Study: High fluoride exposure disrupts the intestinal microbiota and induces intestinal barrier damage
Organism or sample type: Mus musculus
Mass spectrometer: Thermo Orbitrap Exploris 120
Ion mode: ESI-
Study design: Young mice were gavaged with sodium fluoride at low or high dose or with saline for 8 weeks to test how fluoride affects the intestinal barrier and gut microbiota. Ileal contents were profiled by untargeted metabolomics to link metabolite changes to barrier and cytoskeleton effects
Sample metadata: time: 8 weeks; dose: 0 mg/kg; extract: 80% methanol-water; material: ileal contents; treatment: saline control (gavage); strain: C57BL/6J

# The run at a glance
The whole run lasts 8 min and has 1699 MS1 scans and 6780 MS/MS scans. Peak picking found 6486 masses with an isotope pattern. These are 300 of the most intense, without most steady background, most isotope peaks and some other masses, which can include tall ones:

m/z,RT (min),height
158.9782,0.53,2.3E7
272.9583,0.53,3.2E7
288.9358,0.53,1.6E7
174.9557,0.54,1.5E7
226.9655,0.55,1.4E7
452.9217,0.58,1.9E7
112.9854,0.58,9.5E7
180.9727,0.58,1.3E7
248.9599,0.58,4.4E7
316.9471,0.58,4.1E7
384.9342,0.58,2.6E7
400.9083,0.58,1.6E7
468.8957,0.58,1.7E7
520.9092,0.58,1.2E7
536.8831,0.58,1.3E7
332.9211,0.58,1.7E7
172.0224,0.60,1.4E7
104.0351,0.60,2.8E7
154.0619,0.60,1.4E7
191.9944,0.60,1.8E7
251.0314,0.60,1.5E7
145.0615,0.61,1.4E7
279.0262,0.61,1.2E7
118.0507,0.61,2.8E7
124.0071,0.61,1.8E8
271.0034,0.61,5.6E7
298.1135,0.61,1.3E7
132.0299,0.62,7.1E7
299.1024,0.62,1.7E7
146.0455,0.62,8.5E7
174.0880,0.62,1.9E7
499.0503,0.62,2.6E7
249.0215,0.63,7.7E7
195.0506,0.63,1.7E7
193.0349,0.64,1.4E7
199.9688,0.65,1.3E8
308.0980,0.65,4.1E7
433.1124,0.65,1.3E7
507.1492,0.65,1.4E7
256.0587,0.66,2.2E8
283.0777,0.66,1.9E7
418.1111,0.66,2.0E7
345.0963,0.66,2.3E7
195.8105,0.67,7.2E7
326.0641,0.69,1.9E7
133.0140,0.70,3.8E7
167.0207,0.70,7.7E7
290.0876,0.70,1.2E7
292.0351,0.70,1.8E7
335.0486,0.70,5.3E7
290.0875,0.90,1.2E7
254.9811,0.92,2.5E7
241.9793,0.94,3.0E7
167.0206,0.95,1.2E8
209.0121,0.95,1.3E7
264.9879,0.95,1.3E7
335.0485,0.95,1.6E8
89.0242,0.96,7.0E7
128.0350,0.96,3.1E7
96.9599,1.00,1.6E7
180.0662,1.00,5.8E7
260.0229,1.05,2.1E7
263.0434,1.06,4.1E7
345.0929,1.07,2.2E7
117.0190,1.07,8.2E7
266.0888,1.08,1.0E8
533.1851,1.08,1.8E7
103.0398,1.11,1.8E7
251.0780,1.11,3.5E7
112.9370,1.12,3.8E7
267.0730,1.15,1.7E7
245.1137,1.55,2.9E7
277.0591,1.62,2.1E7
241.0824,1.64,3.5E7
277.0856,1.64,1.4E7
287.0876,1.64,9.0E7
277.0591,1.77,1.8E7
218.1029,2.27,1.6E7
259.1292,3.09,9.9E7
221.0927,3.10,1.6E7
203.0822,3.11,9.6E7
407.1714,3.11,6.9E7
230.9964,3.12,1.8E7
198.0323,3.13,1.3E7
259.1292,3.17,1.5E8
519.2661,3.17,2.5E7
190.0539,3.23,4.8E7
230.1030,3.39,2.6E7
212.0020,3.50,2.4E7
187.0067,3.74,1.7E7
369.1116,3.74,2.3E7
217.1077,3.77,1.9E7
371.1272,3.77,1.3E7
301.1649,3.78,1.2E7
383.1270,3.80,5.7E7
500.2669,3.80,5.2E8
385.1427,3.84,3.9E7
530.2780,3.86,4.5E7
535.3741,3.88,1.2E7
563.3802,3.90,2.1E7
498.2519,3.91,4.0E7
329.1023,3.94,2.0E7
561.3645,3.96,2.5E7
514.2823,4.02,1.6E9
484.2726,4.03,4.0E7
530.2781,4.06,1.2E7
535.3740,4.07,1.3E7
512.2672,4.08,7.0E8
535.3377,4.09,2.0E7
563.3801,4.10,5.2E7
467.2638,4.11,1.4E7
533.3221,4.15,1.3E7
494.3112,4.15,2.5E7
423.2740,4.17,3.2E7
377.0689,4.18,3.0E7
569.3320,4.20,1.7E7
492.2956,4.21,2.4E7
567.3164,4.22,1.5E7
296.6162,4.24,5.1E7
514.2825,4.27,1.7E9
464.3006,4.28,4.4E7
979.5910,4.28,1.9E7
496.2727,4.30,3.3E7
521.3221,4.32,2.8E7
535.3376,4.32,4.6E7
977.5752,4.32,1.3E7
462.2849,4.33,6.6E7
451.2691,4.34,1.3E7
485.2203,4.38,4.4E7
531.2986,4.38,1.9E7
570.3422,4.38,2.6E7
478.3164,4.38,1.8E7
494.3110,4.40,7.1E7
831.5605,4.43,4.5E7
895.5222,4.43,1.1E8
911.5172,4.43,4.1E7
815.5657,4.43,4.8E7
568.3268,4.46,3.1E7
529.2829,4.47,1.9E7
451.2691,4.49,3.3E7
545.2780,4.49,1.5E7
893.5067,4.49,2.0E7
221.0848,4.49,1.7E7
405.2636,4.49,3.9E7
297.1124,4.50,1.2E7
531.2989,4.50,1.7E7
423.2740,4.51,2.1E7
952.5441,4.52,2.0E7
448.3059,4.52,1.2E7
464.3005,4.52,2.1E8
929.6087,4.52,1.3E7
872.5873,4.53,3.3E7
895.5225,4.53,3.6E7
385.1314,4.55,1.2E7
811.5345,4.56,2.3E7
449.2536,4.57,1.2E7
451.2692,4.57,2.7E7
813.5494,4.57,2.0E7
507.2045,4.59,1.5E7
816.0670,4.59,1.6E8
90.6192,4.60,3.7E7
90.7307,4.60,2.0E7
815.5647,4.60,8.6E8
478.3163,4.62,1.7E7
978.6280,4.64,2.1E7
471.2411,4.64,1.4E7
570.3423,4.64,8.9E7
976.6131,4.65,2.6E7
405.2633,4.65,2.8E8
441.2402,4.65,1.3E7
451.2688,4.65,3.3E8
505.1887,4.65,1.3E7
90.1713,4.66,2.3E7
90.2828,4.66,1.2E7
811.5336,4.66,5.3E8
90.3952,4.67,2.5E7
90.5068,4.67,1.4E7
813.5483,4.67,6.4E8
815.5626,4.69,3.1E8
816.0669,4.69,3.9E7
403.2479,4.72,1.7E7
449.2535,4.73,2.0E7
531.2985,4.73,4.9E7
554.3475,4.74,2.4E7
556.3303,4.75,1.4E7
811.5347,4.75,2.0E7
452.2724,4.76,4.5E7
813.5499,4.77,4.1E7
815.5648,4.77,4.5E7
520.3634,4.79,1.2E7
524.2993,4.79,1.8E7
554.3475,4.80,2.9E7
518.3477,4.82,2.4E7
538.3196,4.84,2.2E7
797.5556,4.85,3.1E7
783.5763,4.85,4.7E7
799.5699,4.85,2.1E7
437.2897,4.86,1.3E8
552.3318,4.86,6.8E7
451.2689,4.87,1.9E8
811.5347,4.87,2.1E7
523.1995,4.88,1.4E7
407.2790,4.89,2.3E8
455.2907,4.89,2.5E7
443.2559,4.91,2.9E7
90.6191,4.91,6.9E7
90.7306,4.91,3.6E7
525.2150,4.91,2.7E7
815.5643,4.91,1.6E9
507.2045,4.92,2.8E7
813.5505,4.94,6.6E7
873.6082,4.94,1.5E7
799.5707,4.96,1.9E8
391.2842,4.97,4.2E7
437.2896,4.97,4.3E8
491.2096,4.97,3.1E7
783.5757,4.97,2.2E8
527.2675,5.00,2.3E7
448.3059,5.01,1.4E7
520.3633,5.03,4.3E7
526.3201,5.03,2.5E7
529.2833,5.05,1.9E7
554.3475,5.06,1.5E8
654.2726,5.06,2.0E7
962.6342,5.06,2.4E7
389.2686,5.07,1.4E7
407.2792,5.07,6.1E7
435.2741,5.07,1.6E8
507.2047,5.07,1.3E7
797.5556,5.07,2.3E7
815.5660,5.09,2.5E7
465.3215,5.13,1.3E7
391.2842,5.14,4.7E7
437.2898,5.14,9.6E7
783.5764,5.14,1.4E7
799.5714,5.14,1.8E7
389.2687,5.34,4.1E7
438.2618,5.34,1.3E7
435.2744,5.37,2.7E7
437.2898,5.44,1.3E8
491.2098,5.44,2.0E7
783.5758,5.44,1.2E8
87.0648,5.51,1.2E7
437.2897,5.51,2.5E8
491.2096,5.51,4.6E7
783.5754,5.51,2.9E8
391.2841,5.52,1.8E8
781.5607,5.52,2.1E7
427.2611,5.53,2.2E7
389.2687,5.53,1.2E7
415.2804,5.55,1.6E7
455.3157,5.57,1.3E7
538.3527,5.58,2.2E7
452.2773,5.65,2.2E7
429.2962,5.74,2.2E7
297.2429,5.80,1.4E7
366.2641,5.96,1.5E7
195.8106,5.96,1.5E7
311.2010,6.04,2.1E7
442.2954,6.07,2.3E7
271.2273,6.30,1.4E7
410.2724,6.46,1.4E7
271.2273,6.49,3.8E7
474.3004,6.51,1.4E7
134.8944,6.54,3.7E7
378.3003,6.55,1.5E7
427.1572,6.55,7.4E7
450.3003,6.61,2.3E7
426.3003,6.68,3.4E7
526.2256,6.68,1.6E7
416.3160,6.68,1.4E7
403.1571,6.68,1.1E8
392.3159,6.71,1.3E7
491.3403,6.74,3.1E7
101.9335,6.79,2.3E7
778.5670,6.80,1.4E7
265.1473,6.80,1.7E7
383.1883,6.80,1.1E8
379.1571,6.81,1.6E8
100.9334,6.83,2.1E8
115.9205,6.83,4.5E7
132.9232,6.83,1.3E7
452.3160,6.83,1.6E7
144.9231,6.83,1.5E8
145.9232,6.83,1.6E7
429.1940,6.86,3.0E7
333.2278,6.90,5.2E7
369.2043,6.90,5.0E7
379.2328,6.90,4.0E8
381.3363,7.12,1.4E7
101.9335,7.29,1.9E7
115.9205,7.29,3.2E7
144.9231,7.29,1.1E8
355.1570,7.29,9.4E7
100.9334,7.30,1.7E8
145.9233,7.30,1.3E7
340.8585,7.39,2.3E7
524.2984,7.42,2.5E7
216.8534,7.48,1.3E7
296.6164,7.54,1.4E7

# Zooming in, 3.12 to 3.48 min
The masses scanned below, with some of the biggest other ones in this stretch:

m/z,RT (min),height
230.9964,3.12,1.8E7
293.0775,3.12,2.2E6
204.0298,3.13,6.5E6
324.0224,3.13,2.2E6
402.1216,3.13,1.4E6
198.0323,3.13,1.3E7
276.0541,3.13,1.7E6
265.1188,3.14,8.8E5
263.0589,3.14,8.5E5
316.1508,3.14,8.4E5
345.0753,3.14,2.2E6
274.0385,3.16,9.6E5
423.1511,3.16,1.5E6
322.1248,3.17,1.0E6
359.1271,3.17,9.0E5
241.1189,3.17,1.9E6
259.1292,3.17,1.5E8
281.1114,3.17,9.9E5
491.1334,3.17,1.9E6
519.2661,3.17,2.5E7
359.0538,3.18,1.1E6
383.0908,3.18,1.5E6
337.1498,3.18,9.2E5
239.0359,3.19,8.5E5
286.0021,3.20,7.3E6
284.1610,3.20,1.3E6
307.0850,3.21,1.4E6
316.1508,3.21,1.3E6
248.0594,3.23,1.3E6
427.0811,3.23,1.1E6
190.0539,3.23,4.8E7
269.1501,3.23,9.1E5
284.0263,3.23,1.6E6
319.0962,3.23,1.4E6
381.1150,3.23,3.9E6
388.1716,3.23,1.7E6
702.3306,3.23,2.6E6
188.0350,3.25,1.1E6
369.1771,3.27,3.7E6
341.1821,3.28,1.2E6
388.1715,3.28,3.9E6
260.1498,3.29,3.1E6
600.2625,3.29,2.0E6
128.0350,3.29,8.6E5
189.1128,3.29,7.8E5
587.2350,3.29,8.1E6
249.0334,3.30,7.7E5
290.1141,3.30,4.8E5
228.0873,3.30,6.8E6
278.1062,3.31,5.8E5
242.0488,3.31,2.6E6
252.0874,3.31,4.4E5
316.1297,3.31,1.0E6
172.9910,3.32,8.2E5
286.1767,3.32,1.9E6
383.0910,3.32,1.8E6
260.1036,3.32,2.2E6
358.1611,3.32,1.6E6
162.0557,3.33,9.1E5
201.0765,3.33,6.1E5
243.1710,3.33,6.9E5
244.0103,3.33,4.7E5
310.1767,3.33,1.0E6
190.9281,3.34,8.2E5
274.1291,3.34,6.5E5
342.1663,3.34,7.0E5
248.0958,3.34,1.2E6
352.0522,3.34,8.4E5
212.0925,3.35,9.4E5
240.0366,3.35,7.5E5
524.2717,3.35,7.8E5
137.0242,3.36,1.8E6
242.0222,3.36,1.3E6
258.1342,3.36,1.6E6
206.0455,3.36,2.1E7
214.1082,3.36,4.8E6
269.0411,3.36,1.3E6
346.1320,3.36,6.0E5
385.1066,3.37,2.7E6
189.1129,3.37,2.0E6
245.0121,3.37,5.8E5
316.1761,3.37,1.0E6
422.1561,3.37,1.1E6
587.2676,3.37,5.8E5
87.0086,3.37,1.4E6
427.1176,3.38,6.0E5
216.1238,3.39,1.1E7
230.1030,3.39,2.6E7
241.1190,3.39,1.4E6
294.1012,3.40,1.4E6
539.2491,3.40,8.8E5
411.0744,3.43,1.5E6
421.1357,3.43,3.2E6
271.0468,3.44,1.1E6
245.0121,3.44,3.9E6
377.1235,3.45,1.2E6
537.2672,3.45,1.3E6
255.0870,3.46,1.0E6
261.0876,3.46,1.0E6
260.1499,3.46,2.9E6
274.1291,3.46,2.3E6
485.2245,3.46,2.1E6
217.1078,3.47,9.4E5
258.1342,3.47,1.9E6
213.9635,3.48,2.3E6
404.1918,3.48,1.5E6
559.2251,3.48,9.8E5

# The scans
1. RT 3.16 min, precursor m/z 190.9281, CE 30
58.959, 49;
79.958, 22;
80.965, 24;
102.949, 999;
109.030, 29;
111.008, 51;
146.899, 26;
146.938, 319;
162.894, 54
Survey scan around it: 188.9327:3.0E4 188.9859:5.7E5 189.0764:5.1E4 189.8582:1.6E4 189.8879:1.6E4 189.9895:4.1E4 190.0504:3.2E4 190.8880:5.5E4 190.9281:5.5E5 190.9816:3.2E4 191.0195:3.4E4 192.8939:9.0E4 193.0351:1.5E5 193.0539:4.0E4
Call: Likely inorganic or metal-containing ion. Confidence 0.80.

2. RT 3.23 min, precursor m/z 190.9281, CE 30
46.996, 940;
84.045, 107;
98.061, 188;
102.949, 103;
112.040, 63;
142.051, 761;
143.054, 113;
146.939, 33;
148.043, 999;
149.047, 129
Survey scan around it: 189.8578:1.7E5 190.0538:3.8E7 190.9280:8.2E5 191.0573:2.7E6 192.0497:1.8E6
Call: Likely inorganic or metal-containing ion. This scan alone may not settle the call. Confidence 0.78. The spectrum may be mixed.

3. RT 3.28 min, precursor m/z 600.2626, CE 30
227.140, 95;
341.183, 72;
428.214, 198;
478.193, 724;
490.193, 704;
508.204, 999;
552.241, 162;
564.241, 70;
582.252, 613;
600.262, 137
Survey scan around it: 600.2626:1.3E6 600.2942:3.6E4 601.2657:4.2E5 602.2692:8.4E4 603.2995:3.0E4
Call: Losses from the precursor: H2O to 582.252. No confident formula. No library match.

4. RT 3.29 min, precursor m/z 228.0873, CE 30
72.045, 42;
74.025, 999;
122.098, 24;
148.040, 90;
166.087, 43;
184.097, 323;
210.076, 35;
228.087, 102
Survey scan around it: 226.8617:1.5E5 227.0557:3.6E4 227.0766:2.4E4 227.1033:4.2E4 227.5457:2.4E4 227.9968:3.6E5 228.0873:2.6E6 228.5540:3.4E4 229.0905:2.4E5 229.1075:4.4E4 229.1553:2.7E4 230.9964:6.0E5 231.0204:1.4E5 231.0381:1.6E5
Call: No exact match. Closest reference: Suberyl glycine, O=C(O)CCCCCCC(=O)NCC(=O)O ([M-H]- 230.1034), shifted by -2.0157 (-H2). Formula C10H15NO5, [M-H]-. The formula is firmer than the structure.
Peak assignments: 72.045: C3H6NO- (C7H8O4 lost); 74.025: C2H4NO2- (C8H10O3 lost); 166.087: C9H12NO2- (CH2O3 lost); 184.097: C9H14NO3- (CO2 lost); 210.076: C10H12NO4- (H2O lost); 228.087: precursor

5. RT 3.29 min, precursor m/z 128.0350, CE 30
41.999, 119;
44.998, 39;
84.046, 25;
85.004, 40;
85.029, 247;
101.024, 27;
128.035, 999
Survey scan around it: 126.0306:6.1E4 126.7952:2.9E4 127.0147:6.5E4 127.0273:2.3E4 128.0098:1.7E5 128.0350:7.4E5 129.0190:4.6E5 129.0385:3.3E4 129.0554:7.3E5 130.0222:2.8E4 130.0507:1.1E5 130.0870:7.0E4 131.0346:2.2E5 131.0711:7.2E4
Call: Ion formula C5H6NO3-; adduct and structure open. Confidence 1.00.
Peak assignments: 41.999: CNO- (C4H6O2 lost); 44.998: CHO2- (C4H5NO lost); 84.046: C4H6NO- (CO2 lost); 85.029: C4H5O2- (HNCO lost); 101.024: C4H5O3- (HCN lost); 128.035: precursor

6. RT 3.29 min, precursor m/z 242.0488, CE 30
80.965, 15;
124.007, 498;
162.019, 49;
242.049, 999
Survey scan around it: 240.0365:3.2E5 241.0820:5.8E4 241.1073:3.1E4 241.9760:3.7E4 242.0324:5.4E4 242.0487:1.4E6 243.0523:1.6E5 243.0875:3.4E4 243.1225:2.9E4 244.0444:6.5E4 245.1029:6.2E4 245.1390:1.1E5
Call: Likely phenylacetyltaurine, O=C(Cc1ccccc1)NCCS(=O)(=O)O (C10H13NO4S, [M-H]-). Confidence 0.75.
Peak assignments: 124.007: C2H6NO3S- taurine; 242.049: precursor
Possible structures for C10H13NO4S [M-H]- (probability): phenylacetyltaurine, O=C(Cc1ccccc1)NCCS(=O)(=O)O (75%); other (25%)

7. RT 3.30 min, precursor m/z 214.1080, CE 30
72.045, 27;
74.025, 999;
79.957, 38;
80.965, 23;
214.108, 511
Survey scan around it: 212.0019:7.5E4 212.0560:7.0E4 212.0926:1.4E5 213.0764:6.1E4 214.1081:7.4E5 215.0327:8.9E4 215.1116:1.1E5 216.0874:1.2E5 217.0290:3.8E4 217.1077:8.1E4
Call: Likely formula C10H17NO4 ([M-H]-, ion C10H16NO4-). Confidence 0.99.
Peak assignments: 74.025: C2H4NO2- (C8H12O2 lost); 214.108: precursor

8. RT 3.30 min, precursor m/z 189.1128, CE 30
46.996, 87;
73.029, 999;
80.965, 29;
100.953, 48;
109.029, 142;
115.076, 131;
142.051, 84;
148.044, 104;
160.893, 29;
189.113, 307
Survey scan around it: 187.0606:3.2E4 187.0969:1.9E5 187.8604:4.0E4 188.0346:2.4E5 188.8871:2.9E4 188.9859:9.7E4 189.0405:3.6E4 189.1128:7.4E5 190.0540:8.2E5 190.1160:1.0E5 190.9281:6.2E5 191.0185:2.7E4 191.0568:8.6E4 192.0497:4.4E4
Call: Ion formula C9H17O4-; adduct and structure open. Confidence 1.00.
Peak assignments: 73.029: C3H5O2- (C6H12O2 lost); 109.029: C6H5O2-; 115.076: C6H11O2- (C3H6O2 lost); 189.113: precursor

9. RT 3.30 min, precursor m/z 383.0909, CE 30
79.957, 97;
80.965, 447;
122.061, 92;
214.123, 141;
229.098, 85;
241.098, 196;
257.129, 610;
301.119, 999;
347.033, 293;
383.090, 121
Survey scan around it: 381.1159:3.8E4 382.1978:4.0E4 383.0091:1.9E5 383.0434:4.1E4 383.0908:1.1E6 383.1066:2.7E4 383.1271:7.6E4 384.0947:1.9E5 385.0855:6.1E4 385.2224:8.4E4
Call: Ranked ion formulas (unconfirmed): C16H19N2O7S- 0.80. If right, neutral C16H20N2O7S, [M-H]-. Assuming C16H19N2O7S-: fragment formulas: 301.119 C16H17N2O4-, 257.129 C15H17N2O2-, 241.098 C14H13N2O2-, 229.098 C13H13N2O2-, 214.123 C14H16NO-, 122.061 C7H8NO-, 80.965 HO3S-. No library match.

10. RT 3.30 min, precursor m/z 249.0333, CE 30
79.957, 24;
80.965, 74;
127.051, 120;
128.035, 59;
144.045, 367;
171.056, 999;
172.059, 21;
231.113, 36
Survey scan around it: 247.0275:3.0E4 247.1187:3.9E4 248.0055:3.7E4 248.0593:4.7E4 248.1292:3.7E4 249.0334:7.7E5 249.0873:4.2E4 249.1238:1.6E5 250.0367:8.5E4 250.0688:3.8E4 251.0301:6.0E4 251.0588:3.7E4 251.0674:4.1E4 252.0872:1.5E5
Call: Ion formula probably C11H9N2O3S-. Confidence 0.85.
Peak assignments: 80.965: HO3S- (C11H8N2 lost); 128.035: C5H6NO3- (C6H3NS lost); 144.045: C9H6NO- (C2H3NO2S lost); 171.056: C10H7N2O- (CH2O2S lost)

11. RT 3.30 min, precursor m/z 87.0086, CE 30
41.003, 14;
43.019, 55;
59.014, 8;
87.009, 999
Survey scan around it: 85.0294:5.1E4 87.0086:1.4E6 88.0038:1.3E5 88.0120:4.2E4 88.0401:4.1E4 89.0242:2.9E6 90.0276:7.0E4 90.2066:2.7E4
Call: Ion formula C3H3O3-; adduct and structure open. May be an in-source fragment. Confidence 1.00.
Peak assignments: 41.003: C2HO- (CH2O2 lost); 43.019: C2H3O- (CO2 lost); 59.014: C2H3O2- (CO lost); 87.009: precursor

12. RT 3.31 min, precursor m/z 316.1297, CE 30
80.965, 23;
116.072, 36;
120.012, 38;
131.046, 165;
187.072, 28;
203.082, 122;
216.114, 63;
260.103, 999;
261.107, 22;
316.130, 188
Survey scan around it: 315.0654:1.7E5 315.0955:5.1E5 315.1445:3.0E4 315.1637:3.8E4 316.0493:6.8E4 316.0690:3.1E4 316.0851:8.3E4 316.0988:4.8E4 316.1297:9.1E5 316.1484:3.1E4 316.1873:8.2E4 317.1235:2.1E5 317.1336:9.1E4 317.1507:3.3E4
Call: Formula C16H19N3O4 ([M-H]-), rings plus double bonds: 9. No structure assigned.
Peak assignments: 131.046: C4H7N2O3- (C12H11NO lost); 203.082: C11H11N2O2- (C5H7NO2 lost); 216.114: C12H14N3O- (C4H4O3 lost); 260.103: C13H14N3O3- (C3H4O lost); 316.130: precursor

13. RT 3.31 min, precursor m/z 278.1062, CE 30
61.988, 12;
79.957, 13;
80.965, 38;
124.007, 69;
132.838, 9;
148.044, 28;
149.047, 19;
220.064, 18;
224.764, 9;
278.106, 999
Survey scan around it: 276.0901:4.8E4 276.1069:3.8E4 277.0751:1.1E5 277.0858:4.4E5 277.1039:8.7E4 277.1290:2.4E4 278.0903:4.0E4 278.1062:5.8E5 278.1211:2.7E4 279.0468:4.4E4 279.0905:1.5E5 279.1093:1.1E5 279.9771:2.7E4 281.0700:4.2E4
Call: Ion formula C11H20NO5S-; adduct and structure open. Confidence 0.98.
Peak assignments: 80.965: HO3S- (C11H19NO2 lost); 124.007: C2H6NO3S- (C9H14O2 lost); 148.044: C5H10NO2S- (C6H10O3 lost); 149.047: C8H7NO2-•; 220.064: C8H14NO4S- (C3H6O lost); 278.106: precursor

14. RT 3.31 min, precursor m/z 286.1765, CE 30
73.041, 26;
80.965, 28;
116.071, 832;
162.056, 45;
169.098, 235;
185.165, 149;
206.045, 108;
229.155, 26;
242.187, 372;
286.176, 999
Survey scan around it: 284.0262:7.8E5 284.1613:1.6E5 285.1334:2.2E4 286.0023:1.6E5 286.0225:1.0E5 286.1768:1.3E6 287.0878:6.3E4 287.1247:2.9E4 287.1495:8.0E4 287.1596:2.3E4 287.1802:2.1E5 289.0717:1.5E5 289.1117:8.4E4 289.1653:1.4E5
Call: Ion formula C13H24N3O4-; adduct and structure open. Confidence 1.00. Class: Polypeptides.
Peak assignments: 116.071: C5H10NO2- (C8H14N2O2 lost); 169.098: C8H13N2O2- (C5H11NO2 lost); 185.165: C10H21N2O- (C3H3NO3 lost); 242.187: C12H24N3O2- (CO2 lost); 286.176: precursor

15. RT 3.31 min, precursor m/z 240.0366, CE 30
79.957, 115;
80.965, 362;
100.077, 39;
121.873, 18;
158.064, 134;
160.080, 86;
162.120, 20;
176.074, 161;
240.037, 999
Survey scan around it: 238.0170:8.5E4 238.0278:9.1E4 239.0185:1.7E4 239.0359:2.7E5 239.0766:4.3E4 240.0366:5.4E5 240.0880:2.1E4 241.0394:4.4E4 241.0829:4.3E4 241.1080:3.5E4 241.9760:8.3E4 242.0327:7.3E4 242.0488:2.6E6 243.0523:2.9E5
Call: Ion formula C7H14NO4S2-; adduct and structure open. Confidence 1.00.
Peak assignments: 80.965: HO3S- (C7H13NOS lost); 100.077: C5H10NO- (C2H4O3S2 lost); 158.064: C7H12NOS- (H2O3S lost); 160.080: C7H14NOS- (SO3 lost); 176.074: C7H14NO2S- (O2S lost); 240.037: precursor

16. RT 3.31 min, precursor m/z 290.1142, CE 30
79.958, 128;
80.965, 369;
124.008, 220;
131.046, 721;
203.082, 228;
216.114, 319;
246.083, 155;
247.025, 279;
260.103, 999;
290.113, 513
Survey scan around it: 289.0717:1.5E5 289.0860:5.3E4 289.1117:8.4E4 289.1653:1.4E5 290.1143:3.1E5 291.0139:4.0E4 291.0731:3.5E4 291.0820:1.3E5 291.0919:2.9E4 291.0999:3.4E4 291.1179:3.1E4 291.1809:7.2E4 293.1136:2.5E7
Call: [M-H]- of C14H17N3O4; a weak lead is NC(CO)C(=O)NC(Cc1c[nH]c2ccccc12)C(=O)O or something close to it. Confidence 0.64.
Peak assignments: 131.046: C4H7N2O3- (C10H9NO lost); 203.082: C11H11N2O2- (C3H5NO2 lost); 216.114: C12H14N3O- (C2H2O3 lost); 260.103: C13H14N3O3- (CH2O lost); 290.113: precursor

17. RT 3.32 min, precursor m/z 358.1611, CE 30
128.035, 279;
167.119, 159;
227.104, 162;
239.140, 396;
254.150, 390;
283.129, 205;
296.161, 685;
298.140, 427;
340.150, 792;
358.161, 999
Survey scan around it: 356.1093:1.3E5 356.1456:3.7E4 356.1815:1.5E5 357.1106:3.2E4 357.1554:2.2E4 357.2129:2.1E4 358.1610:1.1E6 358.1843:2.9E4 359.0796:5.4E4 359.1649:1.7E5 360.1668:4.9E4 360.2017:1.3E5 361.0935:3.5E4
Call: Ion formula C15H24N3O7-; adduct and structure open. Confidence 0.99.
Peak assignments: 128.035: C5H6NO3-; 167.119: C9H15N2O- (C6H9NO6 lost); 227.104: C10H15N2O4- (C5H9NO3 lost); 239.140: C12H19N2O3- (C3H5NO4 lost); 254.150: C12H20N3O3- (C3H4O4 lost); 283.129: C13H19N2O5- (C2H5NO2 lost); 296.161: C14H22N3O4- (CH2O3 lost); 298.140: C13H20N3O5- (C2H4O2 lost); 340.150: C15H22N3O6- (H2O lost); 358.161: precursor

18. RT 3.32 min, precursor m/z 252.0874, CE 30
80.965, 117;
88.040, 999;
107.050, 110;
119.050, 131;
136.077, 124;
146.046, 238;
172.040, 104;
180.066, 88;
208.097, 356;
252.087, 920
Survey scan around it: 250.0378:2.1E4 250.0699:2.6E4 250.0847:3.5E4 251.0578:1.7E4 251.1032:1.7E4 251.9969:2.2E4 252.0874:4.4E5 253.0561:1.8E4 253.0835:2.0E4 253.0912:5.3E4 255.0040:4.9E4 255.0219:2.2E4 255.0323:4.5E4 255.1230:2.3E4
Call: [M-H]- of N-Lactoyl-tyrosine (N-Lac-Tyr) (C12H15NO5); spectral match. CC(O)C(O)=NC(Cc1ccc(O)cc1)C(=O)O. Belongs to Organic acids and derivatives > Carboxylic acids and derivatives.
Peak assignments: 88.040: C3H6NO2- (C9H8O3 lost); 107.050: C7H7O- (piece *Cc1ccc(O)cc1); 119.050: C8H7O- (C4H7NO4 lost); 136.077: C8H10NO- (C4H4O4 lost); 146.046: C5H8NO4- (piece *C(N=C(O)C(C)O)C(=O)O); 180.066: C9H10NO3- (C3H4O2 lost); 208.097: C11H14NO3- (CO2 lost); 252.087: precursor

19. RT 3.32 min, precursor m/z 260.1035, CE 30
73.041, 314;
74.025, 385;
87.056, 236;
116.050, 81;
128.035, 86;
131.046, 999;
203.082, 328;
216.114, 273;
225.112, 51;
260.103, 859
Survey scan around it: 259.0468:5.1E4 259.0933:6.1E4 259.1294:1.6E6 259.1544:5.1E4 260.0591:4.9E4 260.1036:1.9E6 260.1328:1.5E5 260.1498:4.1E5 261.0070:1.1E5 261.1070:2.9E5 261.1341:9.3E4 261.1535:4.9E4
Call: Ion formula C13H14N3O3-; adduct and structure open. Confidence 1.00.
Peak assignments: 73.041: C2H5N2O- (C11H9NO2 lost); 74.025: C2H4NO2- (C11H10N2O lost); 87.056: C3H7N2O- (C10H7NO2 lost); 116.050: C8H6N- (C5H8N2O3 lost); 128.035: C5H6NO3- (C8H8N2 lost); 131.046: C4H7N2O3- (C9H7N lost); 203.082: C11H11N2O2- (C2H3NO lost); 216.114: C12H14N3O- (CO2 lost); 260.103: precursor

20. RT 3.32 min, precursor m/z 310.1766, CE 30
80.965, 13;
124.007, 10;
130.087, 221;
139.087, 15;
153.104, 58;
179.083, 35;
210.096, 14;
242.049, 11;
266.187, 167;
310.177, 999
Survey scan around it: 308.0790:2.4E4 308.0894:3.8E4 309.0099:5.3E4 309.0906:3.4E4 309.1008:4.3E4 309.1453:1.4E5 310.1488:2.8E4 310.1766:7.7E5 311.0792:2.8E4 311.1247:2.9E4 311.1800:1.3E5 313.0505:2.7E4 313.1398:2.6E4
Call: Likely formula C15H25N3O4 ([M-H]-, ion C15H24N3O4-). Confidence 0.99. Class: Carboxylic acids and derivatives.
Peak assignments: 130.087: C6H12NO2- (C9H12N2O2 lost); 139.087: C7H11N2O- (C8H13NO3 lost); 153.104: C8H13N2O- (C7H11NO3 lost); 179.083: C9H11N2O2- (C6H13NO2 lost); 266.187: C14H24N3O2- (CO2 lost); 310.177: precursor

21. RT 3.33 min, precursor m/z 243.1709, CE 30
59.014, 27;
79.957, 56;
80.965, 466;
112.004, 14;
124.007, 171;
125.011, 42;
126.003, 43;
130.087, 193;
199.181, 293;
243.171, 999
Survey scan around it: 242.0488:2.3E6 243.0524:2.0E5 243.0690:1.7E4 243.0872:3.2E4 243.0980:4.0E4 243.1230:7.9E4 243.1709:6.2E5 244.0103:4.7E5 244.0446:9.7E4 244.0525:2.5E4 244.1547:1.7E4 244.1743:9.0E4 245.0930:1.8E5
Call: Ion formula C12H23N2O3-; adduct and structure open.

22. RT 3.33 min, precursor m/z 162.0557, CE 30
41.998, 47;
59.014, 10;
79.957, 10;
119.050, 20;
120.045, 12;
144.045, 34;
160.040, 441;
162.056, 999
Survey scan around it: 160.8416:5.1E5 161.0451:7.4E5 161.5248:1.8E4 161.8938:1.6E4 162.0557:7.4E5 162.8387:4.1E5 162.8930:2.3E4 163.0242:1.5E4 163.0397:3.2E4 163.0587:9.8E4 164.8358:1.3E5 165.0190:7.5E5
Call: Ion formula C9H8NO2-; adduct and structure open.

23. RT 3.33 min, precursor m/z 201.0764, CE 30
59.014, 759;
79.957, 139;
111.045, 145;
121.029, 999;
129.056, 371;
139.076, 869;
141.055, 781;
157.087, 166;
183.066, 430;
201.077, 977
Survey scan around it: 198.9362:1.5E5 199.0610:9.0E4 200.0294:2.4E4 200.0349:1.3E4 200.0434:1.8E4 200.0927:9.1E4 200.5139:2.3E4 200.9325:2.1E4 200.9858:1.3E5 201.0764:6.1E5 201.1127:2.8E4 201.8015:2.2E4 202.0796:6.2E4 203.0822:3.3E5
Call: Ion formula C9H13O5-; adduct and structure open. Confidence 1.00.
Peak assignments: 59.014: C2H3O2- (C7H10O3 lost); 111.045: C6H7O2- (C3H6O3 lost); 121.029: C7H5O2-; 129.056: C6H9O3- (C3H4O2 lost); 139.076: C8H11O2- (CH2O3 lost); 141.055: C7H9O3- (C2H4O2 lost); 157.087: C8H13O3- (CO2 lost); 183.066: C9H11O4- (H2O lost); 201.077: precursor

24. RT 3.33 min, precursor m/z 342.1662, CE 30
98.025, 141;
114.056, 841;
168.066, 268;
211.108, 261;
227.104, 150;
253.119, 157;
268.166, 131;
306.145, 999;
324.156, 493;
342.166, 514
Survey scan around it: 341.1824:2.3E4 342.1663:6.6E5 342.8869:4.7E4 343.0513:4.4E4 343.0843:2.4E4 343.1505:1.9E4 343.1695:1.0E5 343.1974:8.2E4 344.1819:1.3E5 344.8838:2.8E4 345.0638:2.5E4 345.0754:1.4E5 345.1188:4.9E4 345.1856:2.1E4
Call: Likely formula C15H25N3O6 ([M-H]-, ion C15H24N3O6-). Confidence 0.98.
Peak assignments: 98.025: C4H4NO2-; 114.056: C5H8NO2-; 168.066: C8H10NO3- (C7H14N2O3 lost); 211.108: C10H15N2O3- (C5H9NO3 lost); 227.104: C10H15N2O4- (C5H9NO2 lost); 253.119: C12H17N2O4- (C3H7NO2 lost); 268.166: C13H22N3O3- (C2H2O3 lost); 306.145: C15H20N3O4- (2 H2O lost); 324.156: C15H22N3O5- (H2O lost); 342.166: precursor

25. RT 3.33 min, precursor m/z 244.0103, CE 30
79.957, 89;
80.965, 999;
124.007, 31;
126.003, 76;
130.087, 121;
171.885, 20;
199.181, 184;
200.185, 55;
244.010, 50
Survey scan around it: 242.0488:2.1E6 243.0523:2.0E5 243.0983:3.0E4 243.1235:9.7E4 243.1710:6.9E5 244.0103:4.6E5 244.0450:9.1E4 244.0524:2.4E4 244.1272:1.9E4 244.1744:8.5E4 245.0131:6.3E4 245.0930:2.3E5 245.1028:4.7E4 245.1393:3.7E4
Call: Ion formula probably C9H10NO3S2-. Confidence 0.68.
Peak assignments: 80.965: HO3S- (C9H9NS lost); 244.010: precursor
Possible structures for C9H11NO3S2 [M-H]- (probability): 2-ethyl-3H-1,3-benzothiazole-2-sulfonic acid, CCC1(S(=O)(=O)O)Nc2ccccc2S1 (19%); other (81%)

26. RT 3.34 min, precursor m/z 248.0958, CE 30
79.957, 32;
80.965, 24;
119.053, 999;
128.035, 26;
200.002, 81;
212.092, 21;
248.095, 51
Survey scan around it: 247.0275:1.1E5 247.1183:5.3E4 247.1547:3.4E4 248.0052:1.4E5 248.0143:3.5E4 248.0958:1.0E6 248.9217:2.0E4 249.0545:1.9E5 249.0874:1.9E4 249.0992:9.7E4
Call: Likely formula C10H19NO4S ([M-H]-, ion C10H18NO4S-). Confidence 0.97. Class: Carboxylic acids and derivatives.
Peak assignments: 119.053: C5H11OS- (C5H7NO3 lost); 248.095: precursor
Possible structures for C10H19NO4S [M-H]- (probability): N-acetylfelinine*, CC(=O)NC(CSC(C)(C)CCO)C(=O)O (15%); 2-acetamido-3-(5-hydroxypentylsulfanyl)propanoic acid, CC(=O)NC(CSCCCCCO)C(=O)O (in silico) (3%); other (82%)

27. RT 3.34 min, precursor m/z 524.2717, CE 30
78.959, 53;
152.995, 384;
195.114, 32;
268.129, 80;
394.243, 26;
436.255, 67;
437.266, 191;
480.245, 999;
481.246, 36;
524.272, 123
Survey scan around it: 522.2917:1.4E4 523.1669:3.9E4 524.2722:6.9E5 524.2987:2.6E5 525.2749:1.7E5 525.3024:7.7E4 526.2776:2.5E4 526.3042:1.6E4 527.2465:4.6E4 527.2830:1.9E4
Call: Likely formula C24H39N5O8 ([M-H]-, ion C24H38N5O8-). Confidence 0.96.
Peak assignments: 268.129: C12H18N3O4-; 436.255: C21H34N5O5- (C3H4O3 lost); 480.245: C22H34N5O7- (C2H4O lost); 524.272: precursor

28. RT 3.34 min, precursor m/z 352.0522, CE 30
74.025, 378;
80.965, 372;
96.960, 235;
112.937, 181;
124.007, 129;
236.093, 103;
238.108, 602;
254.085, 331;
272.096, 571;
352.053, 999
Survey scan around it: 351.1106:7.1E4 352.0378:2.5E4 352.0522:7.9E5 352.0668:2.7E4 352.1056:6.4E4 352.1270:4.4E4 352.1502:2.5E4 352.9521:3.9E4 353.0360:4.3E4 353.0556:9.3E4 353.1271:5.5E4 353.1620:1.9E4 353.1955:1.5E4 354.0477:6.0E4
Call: Losses from the precursor: SO3 to 272.096. Ranked ion formulas (unconfirmed): C12H18NO7S2- 0.80. If right, neutral C12H19NO7S2, [M-H]-. Assuming C12H18NO7S2-: assigned ions: 272.096 C12H18NO4S-, 254.085 C12H16NO3S-, 238.108 C12H16NO4-, 236.093 C12H14NO4-, 124.007 C2H6NO3S-, 112.937 HO3S2-, 96.960 HO4S-, 80.965 HO3S-, 74.025 C2H4NO2-. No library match.

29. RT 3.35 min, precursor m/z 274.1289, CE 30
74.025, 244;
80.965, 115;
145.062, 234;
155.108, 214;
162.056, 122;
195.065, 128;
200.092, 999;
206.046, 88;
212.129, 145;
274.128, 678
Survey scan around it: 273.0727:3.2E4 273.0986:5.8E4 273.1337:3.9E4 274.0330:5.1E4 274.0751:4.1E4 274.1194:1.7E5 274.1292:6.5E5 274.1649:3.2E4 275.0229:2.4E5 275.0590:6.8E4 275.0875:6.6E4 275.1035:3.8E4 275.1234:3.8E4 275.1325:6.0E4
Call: Ion formula C12H20NO6-; adduct and structure open. Confidence 1.00. Class: Carboxylic acids and derivatives.
Peak assignments: 74.025: C2H4NO2-; 155.108: C9H15O2- (C3H5NO4 lost); 162.056: C9H8NO2-; 195.065: C10H11O4-; 200.092: C9H14NO4- (C3H6O2 lost); 212.129: C11H18NO3- (CH2O3 lost); 274.128: precursor

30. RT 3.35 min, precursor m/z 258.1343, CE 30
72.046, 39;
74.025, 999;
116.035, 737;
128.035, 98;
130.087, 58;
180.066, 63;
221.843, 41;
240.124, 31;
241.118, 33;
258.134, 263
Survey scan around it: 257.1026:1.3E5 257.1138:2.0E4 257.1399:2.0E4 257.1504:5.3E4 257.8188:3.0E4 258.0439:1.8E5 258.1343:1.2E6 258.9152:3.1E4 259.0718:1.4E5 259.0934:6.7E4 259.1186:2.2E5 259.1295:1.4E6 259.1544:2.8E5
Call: Likely formula C12H21NO5 ([M-H]-, ion C12H20NO5-). Confidence 0.99. Class: Carboxylic acids and derivatives.
Peak assignments: 74.025: C2H4NO2- (C10H16O3 lost); 116.035: C4H6NO3- (C8H14O2 lost); 128.035: C5H6NO3- (C7H14O2 lost); 130.087: C6H12NO2- (C6H8O3 lost); 180.066: C9H10NO3-; 258.134: precursor

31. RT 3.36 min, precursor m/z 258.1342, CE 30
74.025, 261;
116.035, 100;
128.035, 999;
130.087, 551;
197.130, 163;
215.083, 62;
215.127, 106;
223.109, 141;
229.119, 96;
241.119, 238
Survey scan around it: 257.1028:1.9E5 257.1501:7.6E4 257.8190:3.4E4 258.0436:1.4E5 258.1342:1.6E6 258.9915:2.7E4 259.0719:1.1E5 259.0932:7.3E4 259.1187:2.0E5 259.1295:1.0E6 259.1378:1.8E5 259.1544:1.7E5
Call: Likely formula C12H21NO5 ([M-H]-, ion C12H20NO5-). Confidence 0.96. Class: Carboxylic acids and derivatives.
Peak assignments: 74.025: C2H4NO2- (C10H16O3 lost); 116.035: C4H6NO3- (C8H14O2 lost); 128.035: C5H6NO3- (C7H14O2 lost); 130.087: C6H12NO2- (C6H8O3 lost)
Possible structures for C12H21NO5 [M-H]- (probability): Glu-C7:0, CCCCCCC(=O)NC(CCC(=O)O)C(=O)O (in silico) (12%); other (88%)

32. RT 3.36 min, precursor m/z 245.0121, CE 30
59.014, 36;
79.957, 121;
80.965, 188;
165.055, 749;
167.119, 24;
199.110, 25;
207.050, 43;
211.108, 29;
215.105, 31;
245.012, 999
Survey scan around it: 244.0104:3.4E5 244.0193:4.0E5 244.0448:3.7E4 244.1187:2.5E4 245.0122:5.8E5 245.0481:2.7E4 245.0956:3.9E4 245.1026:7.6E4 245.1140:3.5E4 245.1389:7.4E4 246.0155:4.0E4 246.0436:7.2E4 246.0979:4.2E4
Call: Likely formula C9H10O6S ([M-H]-, ion C9H9O6S-). Confidence 0.91.
Peak assignments: 59.014: C2H3O2- (C7H6O4S lost); 80.965: HO3S- (C9H8O3 lost); 165.055: C9H9O3- (SO3 lost); 245.012: precursor
Possible structures for C9H10O6S [M-H]- (probability): 2-[4-(sulfooxy)phenyl]propanoic acid, CC(C(=O)O)c1ccc(OS(=O)(=O)O)cc1 (13%); 3-[4-(sulfooxy)phenyl]propanoic acid, O=C(O)CCc1ccc(OS(=O)(=O)O)cc1 (12%); 3-(3-Hydroxyphenyl)propionic acid sulfate, O=C(O)CCc1cccc(OS(=O)(=O)O)c1 (11%); other (64%)

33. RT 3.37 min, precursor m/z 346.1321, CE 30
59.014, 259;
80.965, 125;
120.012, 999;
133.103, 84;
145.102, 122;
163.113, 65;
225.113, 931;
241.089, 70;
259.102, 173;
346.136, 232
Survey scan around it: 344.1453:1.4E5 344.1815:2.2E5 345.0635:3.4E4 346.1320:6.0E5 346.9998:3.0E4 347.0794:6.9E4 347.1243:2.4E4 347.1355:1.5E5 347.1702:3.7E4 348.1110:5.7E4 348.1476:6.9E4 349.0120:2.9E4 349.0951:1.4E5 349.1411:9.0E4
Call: Ranked ion formulas (unconfirmed): C15H24NO6S- 0.76. If right, neutral C15H25NO6S, [M-H]-. Assuming C15H24NO6S-: assigned ions: 241.089 C12H17O3S-, 225.113 C12H17O4-, 163.113 C11H15O-, 145.102 C11H13-, 133.103 C10H13-, 120.012 C3H6NO2S-, 80.965 HO3S-, 59.014 C2H3O2-. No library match.

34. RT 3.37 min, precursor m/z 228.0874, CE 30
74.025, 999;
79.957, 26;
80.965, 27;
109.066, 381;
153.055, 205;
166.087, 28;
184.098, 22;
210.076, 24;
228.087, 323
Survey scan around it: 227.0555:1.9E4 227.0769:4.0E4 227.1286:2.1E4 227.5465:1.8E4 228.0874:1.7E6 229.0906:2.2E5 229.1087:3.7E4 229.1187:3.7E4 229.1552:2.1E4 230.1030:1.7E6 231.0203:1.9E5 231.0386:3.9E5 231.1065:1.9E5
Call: Ion formula C10H14NO5-; adduct and structure open. Confidence 1.00. Class: Carboxylic acids and derivatives.
Peak assignments: 74.025: C2H4NO2- (C8H10O3 lost); 109.066: C7H9O- (C3H5NO4 lost); 153.055: C8H9O3- (C2H5NO2 lost); 228.087: precursor

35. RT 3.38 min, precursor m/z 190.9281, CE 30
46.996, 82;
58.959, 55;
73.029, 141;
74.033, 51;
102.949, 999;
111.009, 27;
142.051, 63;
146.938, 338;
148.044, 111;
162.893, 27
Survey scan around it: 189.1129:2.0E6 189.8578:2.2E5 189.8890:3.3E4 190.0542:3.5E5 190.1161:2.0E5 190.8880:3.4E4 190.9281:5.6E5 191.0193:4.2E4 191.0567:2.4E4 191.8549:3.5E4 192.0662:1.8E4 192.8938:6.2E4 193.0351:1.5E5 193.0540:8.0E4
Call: Likely inorganic or metal-containing ion. Confidence 0.80.

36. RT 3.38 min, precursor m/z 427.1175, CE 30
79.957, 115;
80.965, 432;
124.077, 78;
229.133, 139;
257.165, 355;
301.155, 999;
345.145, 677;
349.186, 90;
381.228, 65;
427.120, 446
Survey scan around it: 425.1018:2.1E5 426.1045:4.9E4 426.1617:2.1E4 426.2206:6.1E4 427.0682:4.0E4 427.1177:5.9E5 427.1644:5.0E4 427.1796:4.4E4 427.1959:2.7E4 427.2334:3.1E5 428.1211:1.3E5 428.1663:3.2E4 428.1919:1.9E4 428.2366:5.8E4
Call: Ranked ion formulas (unconfirmed): C18H23N2O8S- 0.65. If right, neutral C18H24N2O8S, [M-H]-. Assuming C18H23N2O8S-: assigned ions: 345.145 C18H21N2O5-, 301.155 C17H21N2O3-, 257.165 C16H21N2O-, 229.133 C14H17N2O-, 124.077 C7H10NO-, 80.965 HO3S-. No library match.

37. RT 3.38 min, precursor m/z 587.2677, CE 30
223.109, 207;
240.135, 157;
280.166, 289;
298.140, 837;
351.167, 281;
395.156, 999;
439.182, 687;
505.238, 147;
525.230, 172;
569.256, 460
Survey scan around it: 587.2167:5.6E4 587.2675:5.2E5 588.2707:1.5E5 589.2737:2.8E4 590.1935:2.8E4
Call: Comes out with scan 27, and together they fit one molecule, C24H39N5O8, as [M-H]- there and [M+NO3]- here. Going by this scan only: Losses from the precursor: H2O to 569.256. Ranked ion formulas (unconfirmed): C26H44N4O7PS- 0.37. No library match.

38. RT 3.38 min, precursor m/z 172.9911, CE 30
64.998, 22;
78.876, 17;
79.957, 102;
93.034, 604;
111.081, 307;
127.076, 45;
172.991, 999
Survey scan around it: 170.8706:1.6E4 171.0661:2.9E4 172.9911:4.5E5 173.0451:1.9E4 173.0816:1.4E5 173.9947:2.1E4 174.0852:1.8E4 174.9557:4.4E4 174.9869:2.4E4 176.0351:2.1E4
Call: Likely Phenylsulfate, O=S(=O)(O)Oc1ccccc1 (C6H6O4S, [M-H]-). Confidence 0.89. Class: Organic sulfuric acids and derivatives.
Peak assignments: 93.034: C6H5O- (piece *Oc1ccccc1); 172.991: precursor
Possible structures for C6H6O4S [M-H]- (probability): Phenylsulfate, O=S(=O)(O)Oc1ccccc1 (89%); other (11%)

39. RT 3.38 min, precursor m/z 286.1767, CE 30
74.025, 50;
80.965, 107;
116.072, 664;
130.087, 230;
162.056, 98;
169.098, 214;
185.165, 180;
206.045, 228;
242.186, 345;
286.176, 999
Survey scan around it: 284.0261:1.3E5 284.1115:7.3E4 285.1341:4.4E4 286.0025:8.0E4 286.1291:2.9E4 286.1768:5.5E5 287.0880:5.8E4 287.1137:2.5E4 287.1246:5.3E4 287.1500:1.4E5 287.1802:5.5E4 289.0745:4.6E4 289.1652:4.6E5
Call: Likely formula C13H25N3O4 ([M-H]-, ion C13H24N3O4-). Confidence 0.98.
Peak assignments: 74.025: C2H4NO2-; 116.072: C5H10NO2- (C8H14N2O2 lost); 130.087: C6H12NO2- (C7H12N2O2 lost); 169.098: C8H13N2O2- (C5H11NO2 lost); 185.165: C10H21N2O- (C3H3NO3 lost); 242.186: C12H24N3O2- (CO2 lost); 286.176: precursor
Possible structures for C13H25N3O4 [M-H]- (probability): Gly-Ile-Val, CCC(C)C(NC(=O)CN)C(=O)NC(C(=O)O)C(C)C (7%); Gly-Leu-Val, CC(C)CC(NC(=O)CN)C(=O)NC(C(=O)O)C(C)C (4%); other (89%)

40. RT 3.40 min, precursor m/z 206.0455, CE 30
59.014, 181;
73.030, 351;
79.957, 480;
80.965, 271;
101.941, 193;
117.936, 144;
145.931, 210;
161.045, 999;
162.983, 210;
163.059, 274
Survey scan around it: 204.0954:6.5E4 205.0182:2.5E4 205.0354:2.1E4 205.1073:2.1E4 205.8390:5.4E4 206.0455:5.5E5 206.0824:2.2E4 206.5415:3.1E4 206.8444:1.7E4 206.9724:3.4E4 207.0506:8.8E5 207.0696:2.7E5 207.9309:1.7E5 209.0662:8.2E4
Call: No confident formula. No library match.

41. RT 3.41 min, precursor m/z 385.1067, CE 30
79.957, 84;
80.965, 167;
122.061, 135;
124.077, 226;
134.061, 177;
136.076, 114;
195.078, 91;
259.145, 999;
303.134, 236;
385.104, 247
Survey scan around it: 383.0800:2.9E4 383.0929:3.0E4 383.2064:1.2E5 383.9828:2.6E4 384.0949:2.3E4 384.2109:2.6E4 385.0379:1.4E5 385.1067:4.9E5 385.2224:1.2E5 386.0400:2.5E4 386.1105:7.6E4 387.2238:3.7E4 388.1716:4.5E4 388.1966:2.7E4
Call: Ranked ion formulas (unconfirmed): C16H21N2O7S- 0.73. If right, neutral C16H22N2O7S, [M-H]-. Assuming C16H21N2O7S-: assigned ions: 303.134 C16H19N2O4-, 259.145 C15H19N2O2-, 195.078 C9H11N2O3-, 136.076 C8H10NO-, 134.061 C8H8NO-, 124.077 C7H10NO-, 122.061 C7H8NO-, 80.965 HO3S-. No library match.

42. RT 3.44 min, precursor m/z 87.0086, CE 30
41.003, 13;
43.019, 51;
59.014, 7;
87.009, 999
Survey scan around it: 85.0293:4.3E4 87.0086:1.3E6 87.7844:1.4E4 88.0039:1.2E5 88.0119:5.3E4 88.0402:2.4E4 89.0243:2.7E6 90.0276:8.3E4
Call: Ion formula C3H3O3-; adduct and structure open. Confidence 1.00.
Peak assignments: 41.003: C2HO- (CH2O2 lost); 43.019: C2H3O- (CO2 lost); 59.014: C2H3O2- (CO lost); 87.009: precursor

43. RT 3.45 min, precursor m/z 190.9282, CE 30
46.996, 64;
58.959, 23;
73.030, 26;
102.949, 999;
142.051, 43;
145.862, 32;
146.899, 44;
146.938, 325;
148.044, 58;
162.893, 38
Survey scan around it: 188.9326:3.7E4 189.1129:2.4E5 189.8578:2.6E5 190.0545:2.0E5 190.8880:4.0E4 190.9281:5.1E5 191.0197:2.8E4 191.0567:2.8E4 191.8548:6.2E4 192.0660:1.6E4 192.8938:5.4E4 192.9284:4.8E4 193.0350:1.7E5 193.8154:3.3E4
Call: Likely inorganic or metal-containing ion. Confidence 0.80.

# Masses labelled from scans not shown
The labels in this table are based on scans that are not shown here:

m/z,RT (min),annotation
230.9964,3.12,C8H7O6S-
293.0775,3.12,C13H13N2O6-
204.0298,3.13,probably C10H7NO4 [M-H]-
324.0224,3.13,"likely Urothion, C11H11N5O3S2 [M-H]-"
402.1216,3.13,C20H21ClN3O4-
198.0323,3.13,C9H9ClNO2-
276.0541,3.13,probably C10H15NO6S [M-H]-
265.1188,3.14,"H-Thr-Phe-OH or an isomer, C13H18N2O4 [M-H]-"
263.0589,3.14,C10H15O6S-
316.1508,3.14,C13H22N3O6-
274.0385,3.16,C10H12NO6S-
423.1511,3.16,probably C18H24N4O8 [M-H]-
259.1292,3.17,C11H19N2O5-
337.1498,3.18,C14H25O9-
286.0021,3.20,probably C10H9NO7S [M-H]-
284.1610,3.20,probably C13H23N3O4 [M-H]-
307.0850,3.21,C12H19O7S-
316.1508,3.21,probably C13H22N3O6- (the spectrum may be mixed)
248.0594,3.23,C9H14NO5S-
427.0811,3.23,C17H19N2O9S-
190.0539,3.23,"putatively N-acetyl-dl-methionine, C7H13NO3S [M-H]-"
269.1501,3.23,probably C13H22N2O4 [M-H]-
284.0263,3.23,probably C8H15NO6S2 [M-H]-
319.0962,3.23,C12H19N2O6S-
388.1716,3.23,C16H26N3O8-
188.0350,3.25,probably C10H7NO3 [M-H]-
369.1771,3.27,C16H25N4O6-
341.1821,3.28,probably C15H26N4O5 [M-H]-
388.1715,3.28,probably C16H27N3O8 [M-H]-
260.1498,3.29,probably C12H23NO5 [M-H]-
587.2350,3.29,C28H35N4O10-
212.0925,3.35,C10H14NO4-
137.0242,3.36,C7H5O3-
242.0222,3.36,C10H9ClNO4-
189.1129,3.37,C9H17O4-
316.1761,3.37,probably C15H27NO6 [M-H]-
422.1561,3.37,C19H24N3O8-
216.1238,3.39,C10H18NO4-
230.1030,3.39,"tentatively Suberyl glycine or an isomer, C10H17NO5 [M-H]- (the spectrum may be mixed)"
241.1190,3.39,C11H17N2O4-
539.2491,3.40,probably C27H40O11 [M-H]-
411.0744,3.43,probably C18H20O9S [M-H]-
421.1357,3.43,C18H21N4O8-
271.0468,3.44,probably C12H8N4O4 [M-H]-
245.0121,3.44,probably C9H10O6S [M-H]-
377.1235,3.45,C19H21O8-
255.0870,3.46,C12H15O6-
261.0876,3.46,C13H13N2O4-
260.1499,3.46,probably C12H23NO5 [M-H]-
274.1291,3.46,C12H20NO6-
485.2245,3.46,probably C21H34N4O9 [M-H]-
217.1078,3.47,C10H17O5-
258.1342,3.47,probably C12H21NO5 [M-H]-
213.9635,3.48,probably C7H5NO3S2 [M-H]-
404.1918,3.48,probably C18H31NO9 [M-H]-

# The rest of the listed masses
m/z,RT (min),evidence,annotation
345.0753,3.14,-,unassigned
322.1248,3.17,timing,probably [M+NO3]- of the molecule that gives 259.1292 (C11H20N2O5)
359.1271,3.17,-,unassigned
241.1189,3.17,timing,probably [M-H-H2O]- of the molecule that gives 259.1292 (C11H20N2O5)
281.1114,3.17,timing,probably [M+Na-2H]- of the molecule that gives 259.1292 (C11H20N2O5)
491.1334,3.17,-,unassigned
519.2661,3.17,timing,probably [2M-H]- of the molecule that gives 259.1292 (C11H20N2O5)
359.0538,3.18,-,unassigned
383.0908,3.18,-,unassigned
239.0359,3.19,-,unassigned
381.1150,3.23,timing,probably [2M-H]- of the molecule that gives 190.0539 (putatively N-acetyl-dl-methionine)
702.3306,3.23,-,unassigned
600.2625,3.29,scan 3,unassigned
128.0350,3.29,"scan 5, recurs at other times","C5H6NO3- (perhaps background, or a peak's tail)"
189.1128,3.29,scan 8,C9H17O4-
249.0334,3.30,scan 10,tentatively C11H9N2O3S-
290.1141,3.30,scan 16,"tentatively NC(CO)C(=O)NC(Cc1c[nH]c2ccccc12)C(=O)O or an isomer, C14H17N3O4 [M-H]-"
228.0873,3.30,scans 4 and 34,probably C10H15NO5 [M-H]-
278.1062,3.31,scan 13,C11H20NO5S-
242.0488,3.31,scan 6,"likely phenylacetyltaurine, C10H13NO4S [M-H]-"
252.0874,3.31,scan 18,"putatively N-Lactoyl-tyrosine (N-Lac-Tyr), C12H15NO5 [M-H]-"
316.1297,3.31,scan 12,probably C16H19N3O4 [M-H]-
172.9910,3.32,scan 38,"likely Phenylsulfate, C6H6O4S [M-H]-"
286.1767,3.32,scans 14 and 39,probably C13H25N3O4 [M-H]-
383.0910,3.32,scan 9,unassigned
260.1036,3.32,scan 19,C13H14N3O3-
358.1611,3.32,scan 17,C15H24N3O7-
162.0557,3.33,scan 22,probably C9H8NO2-
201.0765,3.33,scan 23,C9H13O5-
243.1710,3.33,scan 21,probably C12H23N2O3-
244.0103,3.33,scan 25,tentatively C9H10NO3S2-
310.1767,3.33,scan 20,probably C15H25N3O4 [M-H]-
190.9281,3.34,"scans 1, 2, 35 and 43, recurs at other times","probably an inorganic or metal-containing ion (perhaps background, or a peak's tail)"
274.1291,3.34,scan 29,C12H20NO6-
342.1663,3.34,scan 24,probably C15H25N3O6 [M-H]-
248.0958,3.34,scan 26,probably C10H19NO4S [M-H]-
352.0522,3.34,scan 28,unassigned
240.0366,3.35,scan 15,C7H14NO4S2-
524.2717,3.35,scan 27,probably C24H39N5O8 [M-H]-
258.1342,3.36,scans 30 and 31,probably C12H21NO5 [M-H]-
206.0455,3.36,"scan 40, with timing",probably [M-H]- of the molecule that gives 242.0222 (C10H9NO4)
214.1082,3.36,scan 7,probably C10H17NO4 [M-H]-
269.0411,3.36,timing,probably [M+NO3]- of the molecule that gives 242.0222 (C10H9NO4)
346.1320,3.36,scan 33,unassigned
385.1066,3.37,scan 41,unassigned
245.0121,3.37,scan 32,probably C9H10O6S [M-H]-
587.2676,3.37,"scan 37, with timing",probably [M+NO3]- of the molecule that gives 524.2717 (C24H39N5O8)
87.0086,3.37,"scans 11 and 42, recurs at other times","C3H3O3- (perhaps background, or a peak's tail)"
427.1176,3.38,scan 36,unassigned
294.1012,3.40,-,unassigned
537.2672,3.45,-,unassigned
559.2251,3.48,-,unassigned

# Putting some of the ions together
- At 3.17 min, 5 masses probably come from one molecule, C11H20N2O5: 259.1292 [M-H]-, 322.1248 [M+NO3]-, 281.1114 [M+Na-2H]-, 241.1189 [M-H-H2O]- and 519.2661 [2M-H]-.
- At 3.23 min, 2 masses probably come from one molecule, putatively N-acetyl-dl-methionine (C7H13NO3S): 190.0539 [M-H]- and 381.1150 [2M-H]-.
- At 3.35 min, 2 masses probably come from one molecule, C24H39N5O8: 524.2717 [M-H]- and 587.2676 [M+NO3]-.
- At 3.36 min, 3 masses probably come from one molecule, C10H9NO4: 242.0222 [M+Cl]-, 206.0455 [M-H]- and 269.0411 [M+NO3]-.